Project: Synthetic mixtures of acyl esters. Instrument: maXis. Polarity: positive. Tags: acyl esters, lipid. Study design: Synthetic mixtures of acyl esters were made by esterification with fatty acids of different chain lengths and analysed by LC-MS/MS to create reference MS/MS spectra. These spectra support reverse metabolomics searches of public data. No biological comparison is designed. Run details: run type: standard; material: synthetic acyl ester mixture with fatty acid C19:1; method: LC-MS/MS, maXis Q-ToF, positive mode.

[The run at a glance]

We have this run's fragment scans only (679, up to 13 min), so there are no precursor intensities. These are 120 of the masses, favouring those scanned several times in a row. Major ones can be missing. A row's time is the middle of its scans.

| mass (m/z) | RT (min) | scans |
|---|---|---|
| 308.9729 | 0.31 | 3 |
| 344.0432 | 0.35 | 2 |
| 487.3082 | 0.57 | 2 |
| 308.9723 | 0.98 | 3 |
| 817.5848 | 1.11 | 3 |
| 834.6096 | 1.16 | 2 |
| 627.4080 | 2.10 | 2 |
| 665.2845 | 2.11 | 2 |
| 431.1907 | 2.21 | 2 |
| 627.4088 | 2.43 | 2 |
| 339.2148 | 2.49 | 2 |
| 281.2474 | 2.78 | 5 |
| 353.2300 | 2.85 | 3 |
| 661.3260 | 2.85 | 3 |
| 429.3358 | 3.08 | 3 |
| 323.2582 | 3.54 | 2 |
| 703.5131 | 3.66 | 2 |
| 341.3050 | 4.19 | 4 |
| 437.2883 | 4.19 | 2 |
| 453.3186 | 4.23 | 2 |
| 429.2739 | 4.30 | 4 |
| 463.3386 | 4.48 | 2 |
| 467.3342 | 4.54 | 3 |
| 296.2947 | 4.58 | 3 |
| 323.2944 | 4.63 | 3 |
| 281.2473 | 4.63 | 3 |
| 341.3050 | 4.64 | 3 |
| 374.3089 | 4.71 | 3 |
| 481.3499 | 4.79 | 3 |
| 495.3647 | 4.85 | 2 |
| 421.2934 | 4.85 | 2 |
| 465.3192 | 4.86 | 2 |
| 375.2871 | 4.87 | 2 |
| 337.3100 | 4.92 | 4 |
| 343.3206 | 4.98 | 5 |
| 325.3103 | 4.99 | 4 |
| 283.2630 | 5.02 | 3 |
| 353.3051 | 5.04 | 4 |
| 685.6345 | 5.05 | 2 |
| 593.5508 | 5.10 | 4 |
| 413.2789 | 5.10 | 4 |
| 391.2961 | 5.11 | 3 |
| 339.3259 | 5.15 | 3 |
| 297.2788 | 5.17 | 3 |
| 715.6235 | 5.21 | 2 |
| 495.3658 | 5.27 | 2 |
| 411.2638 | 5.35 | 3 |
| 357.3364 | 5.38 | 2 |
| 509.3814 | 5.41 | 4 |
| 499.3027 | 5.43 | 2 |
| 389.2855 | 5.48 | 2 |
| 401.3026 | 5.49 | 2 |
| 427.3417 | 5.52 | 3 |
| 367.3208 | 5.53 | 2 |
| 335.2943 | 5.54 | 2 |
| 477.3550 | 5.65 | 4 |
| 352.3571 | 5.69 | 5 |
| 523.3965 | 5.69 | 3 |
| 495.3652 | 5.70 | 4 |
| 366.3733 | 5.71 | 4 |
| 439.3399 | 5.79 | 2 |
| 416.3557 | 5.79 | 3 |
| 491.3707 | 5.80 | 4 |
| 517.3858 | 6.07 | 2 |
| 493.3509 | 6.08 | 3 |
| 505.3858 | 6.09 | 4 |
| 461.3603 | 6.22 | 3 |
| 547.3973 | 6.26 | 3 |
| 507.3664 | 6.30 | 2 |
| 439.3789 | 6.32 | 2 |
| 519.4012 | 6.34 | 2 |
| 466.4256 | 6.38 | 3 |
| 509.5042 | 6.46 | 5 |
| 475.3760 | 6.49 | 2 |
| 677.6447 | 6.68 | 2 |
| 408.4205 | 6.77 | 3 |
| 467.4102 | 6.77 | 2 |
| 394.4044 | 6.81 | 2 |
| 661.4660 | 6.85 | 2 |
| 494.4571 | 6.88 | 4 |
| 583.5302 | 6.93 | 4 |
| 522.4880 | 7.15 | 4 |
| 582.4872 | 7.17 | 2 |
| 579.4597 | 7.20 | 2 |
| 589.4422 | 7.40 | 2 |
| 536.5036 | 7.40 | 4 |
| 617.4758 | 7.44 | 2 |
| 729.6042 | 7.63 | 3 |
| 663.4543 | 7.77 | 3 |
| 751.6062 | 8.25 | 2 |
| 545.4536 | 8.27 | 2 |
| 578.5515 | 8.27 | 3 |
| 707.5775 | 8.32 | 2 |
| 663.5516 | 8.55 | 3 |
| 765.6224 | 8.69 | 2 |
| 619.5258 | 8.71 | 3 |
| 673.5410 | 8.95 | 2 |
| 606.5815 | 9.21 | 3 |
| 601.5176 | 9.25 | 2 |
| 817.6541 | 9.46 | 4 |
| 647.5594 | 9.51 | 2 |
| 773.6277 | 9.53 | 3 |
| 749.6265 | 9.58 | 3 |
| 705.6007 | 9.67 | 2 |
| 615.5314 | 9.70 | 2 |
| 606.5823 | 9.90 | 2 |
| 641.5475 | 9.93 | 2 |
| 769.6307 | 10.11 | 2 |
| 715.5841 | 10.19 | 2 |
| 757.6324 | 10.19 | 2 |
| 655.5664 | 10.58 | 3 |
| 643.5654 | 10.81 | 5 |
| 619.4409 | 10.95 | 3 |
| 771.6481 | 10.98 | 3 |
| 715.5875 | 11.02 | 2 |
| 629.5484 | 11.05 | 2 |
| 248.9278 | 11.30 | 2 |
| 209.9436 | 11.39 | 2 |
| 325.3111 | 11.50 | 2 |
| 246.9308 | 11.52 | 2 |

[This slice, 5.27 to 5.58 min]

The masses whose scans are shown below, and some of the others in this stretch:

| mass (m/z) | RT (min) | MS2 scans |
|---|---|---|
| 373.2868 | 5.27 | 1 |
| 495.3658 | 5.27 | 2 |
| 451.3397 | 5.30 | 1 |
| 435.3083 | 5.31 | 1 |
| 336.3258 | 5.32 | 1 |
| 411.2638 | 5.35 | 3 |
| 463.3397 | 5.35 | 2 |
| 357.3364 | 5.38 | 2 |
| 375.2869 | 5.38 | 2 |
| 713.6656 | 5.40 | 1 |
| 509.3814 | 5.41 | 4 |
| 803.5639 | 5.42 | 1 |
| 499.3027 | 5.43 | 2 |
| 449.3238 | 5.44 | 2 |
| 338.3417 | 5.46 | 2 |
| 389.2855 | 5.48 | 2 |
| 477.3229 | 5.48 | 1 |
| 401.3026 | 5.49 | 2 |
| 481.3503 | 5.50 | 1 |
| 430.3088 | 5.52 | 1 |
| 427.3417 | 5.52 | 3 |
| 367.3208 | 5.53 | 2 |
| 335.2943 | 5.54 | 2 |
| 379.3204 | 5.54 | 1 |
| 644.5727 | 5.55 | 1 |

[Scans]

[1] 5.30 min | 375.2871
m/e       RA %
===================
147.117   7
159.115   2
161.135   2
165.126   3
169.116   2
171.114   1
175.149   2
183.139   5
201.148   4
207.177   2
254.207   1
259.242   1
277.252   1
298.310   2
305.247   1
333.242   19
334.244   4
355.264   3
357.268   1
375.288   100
Ion formula probably C22H40NaO3+. This ion alone may not settle the call.

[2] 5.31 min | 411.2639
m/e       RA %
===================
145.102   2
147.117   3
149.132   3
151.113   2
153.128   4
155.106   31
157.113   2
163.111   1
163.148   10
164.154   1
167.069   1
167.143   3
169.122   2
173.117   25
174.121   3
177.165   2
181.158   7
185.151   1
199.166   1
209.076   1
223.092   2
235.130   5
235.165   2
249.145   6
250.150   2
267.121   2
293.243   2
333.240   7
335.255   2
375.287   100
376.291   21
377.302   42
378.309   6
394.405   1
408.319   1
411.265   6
Mass differences fit HCl to 375.287. By mass alone: 173.117 C9H17O3+, 163.148 C12H19+, 155.106 C9H15O2+. No confident formula. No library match.

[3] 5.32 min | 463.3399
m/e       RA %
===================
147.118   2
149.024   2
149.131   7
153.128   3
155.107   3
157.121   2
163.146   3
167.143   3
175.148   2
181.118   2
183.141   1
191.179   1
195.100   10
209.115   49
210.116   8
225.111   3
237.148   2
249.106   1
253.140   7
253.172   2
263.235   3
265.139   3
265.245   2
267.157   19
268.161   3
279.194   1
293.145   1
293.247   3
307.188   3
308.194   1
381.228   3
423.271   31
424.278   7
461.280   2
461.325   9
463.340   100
Ion formula probably C26H48NaO5+. (p = 0.58).
Peak assignments:
- 463.340 C26H48NaO5+ precursor
- 307.188 C16H28NaO4+
- 293.247 C19H33O2+
- 267.157 C13H24NaO4+
- 253.140 C12H22NaO4+
- 225.111 C12H17O4+
- 209.115 C10H18NaO3+
- 167.143 C11H19O+
- 157.121 C9H17O2+
- 155.107 C9H15O2+

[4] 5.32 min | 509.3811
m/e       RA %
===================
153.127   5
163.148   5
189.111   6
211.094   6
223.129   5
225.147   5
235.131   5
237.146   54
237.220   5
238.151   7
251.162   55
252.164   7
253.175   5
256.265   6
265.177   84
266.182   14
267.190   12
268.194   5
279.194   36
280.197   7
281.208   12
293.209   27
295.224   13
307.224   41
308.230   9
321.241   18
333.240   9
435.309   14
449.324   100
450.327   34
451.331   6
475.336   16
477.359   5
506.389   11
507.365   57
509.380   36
By mass alone: 153.127 C10H17O+. Formula candidates: C28H54NaO6+, score 0.09. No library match.

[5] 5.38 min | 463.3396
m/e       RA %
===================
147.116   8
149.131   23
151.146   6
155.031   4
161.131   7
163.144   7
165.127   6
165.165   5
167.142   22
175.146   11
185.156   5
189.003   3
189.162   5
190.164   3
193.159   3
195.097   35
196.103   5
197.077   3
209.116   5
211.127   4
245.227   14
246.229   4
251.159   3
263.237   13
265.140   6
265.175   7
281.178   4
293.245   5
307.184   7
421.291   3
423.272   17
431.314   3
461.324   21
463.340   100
By mass alone: 165.127 C11H17O+, 163.144 C7H19N2O2+, 161.131 C12H17+. No confident formula. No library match.

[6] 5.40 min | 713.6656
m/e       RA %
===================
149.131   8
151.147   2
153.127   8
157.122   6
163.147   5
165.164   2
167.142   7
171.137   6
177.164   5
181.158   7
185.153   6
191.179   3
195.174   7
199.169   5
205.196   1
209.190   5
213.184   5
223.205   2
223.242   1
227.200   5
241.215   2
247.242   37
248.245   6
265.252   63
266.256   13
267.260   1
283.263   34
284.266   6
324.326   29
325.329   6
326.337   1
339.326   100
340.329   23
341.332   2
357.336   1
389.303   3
Ion formula probably C44H89O6+. (p = 0.81). Likely class: Fatty Acyls.
Peak assignments:
- 339.326 C22H43O2+
- 283.263 C18H35O2+
- 265.252 C18H33O+
- 247.242 C18H31+
- 227.200 C14H27O2+
- 213.184 C13H25O2+
- 209.190 C14H25O+
- 199.169 C12H23O2+
- 195.174 C13H23O+
- 185.153 C11H21O2+
- 181.158 C12H21O+
- 177.164 C13H21+
- 171.137 C10H19O2+
- 167.142 C11H19O+
- 163.147 C12H19+
- 157.122 C9H17O2+
- 153.127 C10H17O+

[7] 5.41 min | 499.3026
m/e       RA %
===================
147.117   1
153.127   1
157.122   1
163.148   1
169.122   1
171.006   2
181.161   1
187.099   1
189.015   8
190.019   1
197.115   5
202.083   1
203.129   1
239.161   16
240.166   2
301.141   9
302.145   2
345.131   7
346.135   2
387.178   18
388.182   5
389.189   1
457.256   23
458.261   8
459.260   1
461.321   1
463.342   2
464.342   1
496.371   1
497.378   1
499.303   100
Formula candidates: C28H44NaO6+, score 0.09. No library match.

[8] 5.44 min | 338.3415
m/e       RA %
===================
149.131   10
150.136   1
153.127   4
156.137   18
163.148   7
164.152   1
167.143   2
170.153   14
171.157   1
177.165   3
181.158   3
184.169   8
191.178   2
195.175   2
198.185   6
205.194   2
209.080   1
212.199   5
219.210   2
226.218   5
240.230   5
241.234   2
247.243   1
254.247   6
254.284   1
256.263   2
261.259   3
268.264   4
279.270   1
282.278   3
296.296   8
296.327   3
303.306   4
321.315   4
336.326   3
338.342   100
A weak lead: FA 16:1 amide of hexylamine, C22H43NO, [M+H]+. (p = 0.52).
Peak assignments:
- 338.342 C22H44NO+ precursor
- 321.315 C22H41O+
- 296.296 C19H38NO+
- 282.278 C18H36NO+
- 268.264 C17H34NO+
- 256.263 C16H34NO+
- 254.284 C17H36N+
- 254.247 C16H32NO+
- 198.185 C12H24NO+
- 184.169 C11H22NO+
- 181.158 C12H21O+
- 170.153 C10H20NO+
- 167.143 C11H19O+
- 163.148 C12H19+
- 156.137 C9H18NO+
- 153.127 C10H17O+

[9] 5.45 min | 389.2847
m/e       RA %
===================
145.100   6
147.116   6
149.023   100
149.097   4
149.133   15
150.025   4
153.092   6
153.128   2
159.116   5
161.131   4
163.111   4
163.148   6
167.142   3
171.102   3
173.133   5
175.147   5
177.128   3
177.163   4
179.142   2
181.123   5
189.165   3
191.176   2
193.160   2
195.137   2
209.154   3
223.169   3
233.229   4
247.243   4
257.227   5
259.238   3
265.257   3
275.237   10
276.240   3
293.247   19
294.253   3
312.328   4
By mass alone: 173.133 C13H17+, 163.148 C12H19+, 147.116 C11H15+, 145.100 C11H13+. No confident formula. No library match.

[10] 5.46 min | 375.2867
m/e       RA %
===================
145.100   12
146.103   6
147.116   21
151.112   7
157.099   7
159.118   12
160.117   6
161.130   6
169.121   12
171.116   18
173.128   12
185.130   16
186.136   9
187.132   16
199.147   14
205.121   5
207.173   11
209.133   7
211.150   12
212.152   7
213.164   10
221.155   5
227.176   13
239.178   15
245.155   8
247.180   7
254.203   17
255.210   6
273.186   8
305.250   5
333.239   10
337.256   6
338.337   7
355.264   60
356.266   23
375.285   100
Ion formula probably C22H40NaO3+. This ion alone may not settle the call.

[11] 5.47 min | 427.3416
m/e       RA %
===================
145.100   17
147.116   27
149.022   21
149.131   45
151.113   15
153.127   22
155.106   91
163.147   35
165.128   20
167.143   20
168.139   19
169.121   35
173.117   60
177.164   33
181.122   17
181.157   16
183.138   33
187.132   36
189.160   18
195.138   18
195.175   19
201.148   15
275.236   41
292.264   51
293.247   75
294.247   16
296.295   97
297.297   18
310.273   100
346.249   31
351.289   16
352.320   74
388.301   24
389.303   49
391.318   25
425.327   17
By mass alone: 167.143 C11H19O+, 163.147 C12H19+, 155.106 C9H15O2+, 153.127 C10H17O+, 147.116 C11H15+. No confident formula. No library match.

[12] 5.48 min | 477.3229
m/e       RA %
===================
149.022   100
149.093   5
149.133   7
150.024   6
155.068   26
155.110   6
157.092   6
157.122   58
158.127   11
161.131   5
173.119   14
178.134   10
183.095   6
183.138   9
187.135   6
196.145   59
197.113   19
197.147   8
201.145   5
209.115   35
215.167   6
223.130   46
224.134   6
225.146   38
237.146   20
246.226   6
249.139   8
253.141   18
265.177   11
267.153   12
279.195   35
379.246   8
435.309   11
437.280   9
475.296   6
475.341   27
By mass alone: 161.131 C12H17+. No confident formula. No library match.

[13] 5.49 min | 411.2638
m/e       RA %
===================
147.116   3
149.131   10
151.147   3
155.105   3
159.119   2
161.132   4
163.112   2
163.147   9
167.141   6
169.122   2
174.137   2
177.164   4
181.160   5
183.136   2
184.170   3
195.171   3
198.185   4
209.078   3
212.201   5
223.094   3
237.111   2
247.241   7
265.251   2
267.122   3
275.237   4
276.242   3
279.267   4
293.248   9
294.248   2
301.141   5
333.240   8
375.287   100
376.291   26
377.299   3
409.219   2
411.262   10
Mass differences fit HCl to 375.287. By mass alone: 163.147 C12H19+. No confident formula. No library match.

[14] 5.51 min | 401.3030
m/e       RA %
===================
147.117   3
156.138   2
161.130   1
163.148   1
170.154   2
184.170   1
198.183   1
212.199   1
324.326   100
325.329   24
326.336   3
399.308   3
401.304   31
The ion is C24H42NaO3+. This ion alone may not settle the call. Some main peaks are unassigned, so the spectrum may be mixed.

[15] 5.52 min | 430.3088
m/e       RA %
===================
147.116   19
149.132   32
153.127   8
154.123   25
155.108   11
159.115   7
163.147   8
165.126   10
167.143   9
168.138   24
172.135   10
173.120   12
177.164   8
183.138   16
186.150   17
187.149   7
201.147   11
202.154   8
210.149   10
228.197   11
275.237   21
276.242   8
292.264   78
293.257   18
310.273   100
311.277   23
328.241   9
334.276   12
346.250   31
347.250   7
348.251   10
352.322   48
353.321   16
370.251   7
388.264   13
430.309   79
By mass alone: 168.138 C10H18NO+, 167.143 C11H19O+, 153.127 C10H17O+, 147.116 C11H15+. Formula candidates: C23H45NO4P+, score 0.13. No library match.

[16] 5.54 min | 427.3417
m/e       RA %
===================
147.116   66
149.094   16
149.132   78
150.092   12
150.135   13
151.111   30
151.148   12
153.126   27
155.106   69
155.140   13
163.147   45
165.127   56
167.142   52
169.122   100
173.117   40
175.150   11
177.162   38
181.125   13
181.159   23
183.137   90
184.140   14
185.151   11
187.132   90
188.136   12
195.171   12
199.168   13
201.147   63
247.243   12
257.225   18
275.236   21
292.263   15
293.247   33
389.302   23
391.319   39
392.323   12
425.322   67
Ion formula probably C25H47O5+. (p = 0.65).
Peak assignments:
- 391.319 C25H43O3+
- 293.247 C19H33O2+
- 247.243 C18H31+
- 199.168 C12H23O2+
- 187.132 C10H19O3+
- 183.137 C11H19O2+
- 181.159 C12H21O+
- 173.117 C9H17O3+
- 169.122 C10H17O2+
- 167.142 C11H19O+
- 165.127 C11H17O+
- 163.147 C12H19+
- 155.106 C9H15O2+
- 153.126 C10H17O+
- 151.148 C11H19+
- 151.111 C10H15O+
- 147.116 C11H15+

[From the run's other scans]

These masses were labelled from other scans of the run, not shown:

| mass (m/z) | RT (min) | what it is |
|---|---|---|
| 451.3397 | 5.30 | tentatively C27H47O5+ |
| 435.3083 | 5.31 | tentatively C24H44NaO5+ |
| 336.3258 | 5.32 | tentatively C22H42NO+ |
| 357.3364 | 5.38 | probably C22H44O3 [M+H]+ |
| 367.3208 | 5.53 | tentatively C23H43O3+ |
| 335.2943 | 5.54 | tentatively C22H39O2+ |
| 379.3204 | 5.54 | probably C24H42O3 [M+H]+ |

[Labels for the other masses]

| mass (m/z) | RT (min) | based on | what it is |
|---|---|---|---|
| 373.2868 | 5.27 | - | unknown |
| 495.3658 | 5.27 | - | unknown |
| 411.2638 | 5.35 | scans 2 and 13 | unknown |
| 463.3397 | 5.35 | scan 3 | tentatively C26H48NaO5+ |
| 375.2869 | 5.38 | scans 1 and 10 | tentatively C22H40NaO3+ |
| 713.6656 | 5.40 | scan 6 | tentatively C44H89O6+ |
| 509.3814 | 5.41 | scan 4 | unknown |
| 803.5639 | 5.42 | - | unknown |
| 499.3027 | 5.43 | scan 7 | unknown |
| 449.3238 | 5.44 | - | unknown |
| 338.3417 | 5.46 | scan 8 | tentatively FA 16:1 amide of hexylamine, C22H43NO [M+H]+ |
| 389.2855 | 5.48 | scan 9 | unknown |
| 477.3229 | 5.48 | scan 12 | unknown |
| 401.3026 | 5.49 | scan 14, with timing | probably [M+Na]+ of the molecule that gives 379.3204 (C24H42O3) |
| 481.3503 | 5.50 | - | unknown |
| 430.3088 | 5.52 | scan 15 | unknown |
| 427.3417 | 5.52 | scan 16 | tentatively C25H47O5+ |
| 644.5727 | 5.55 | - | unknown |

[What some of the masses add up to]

- At 5.54 min, 2 masses probably come from one molecule, C24H42O3: 379.3204 [M+H]+ and 401.3026 [M+Na]+.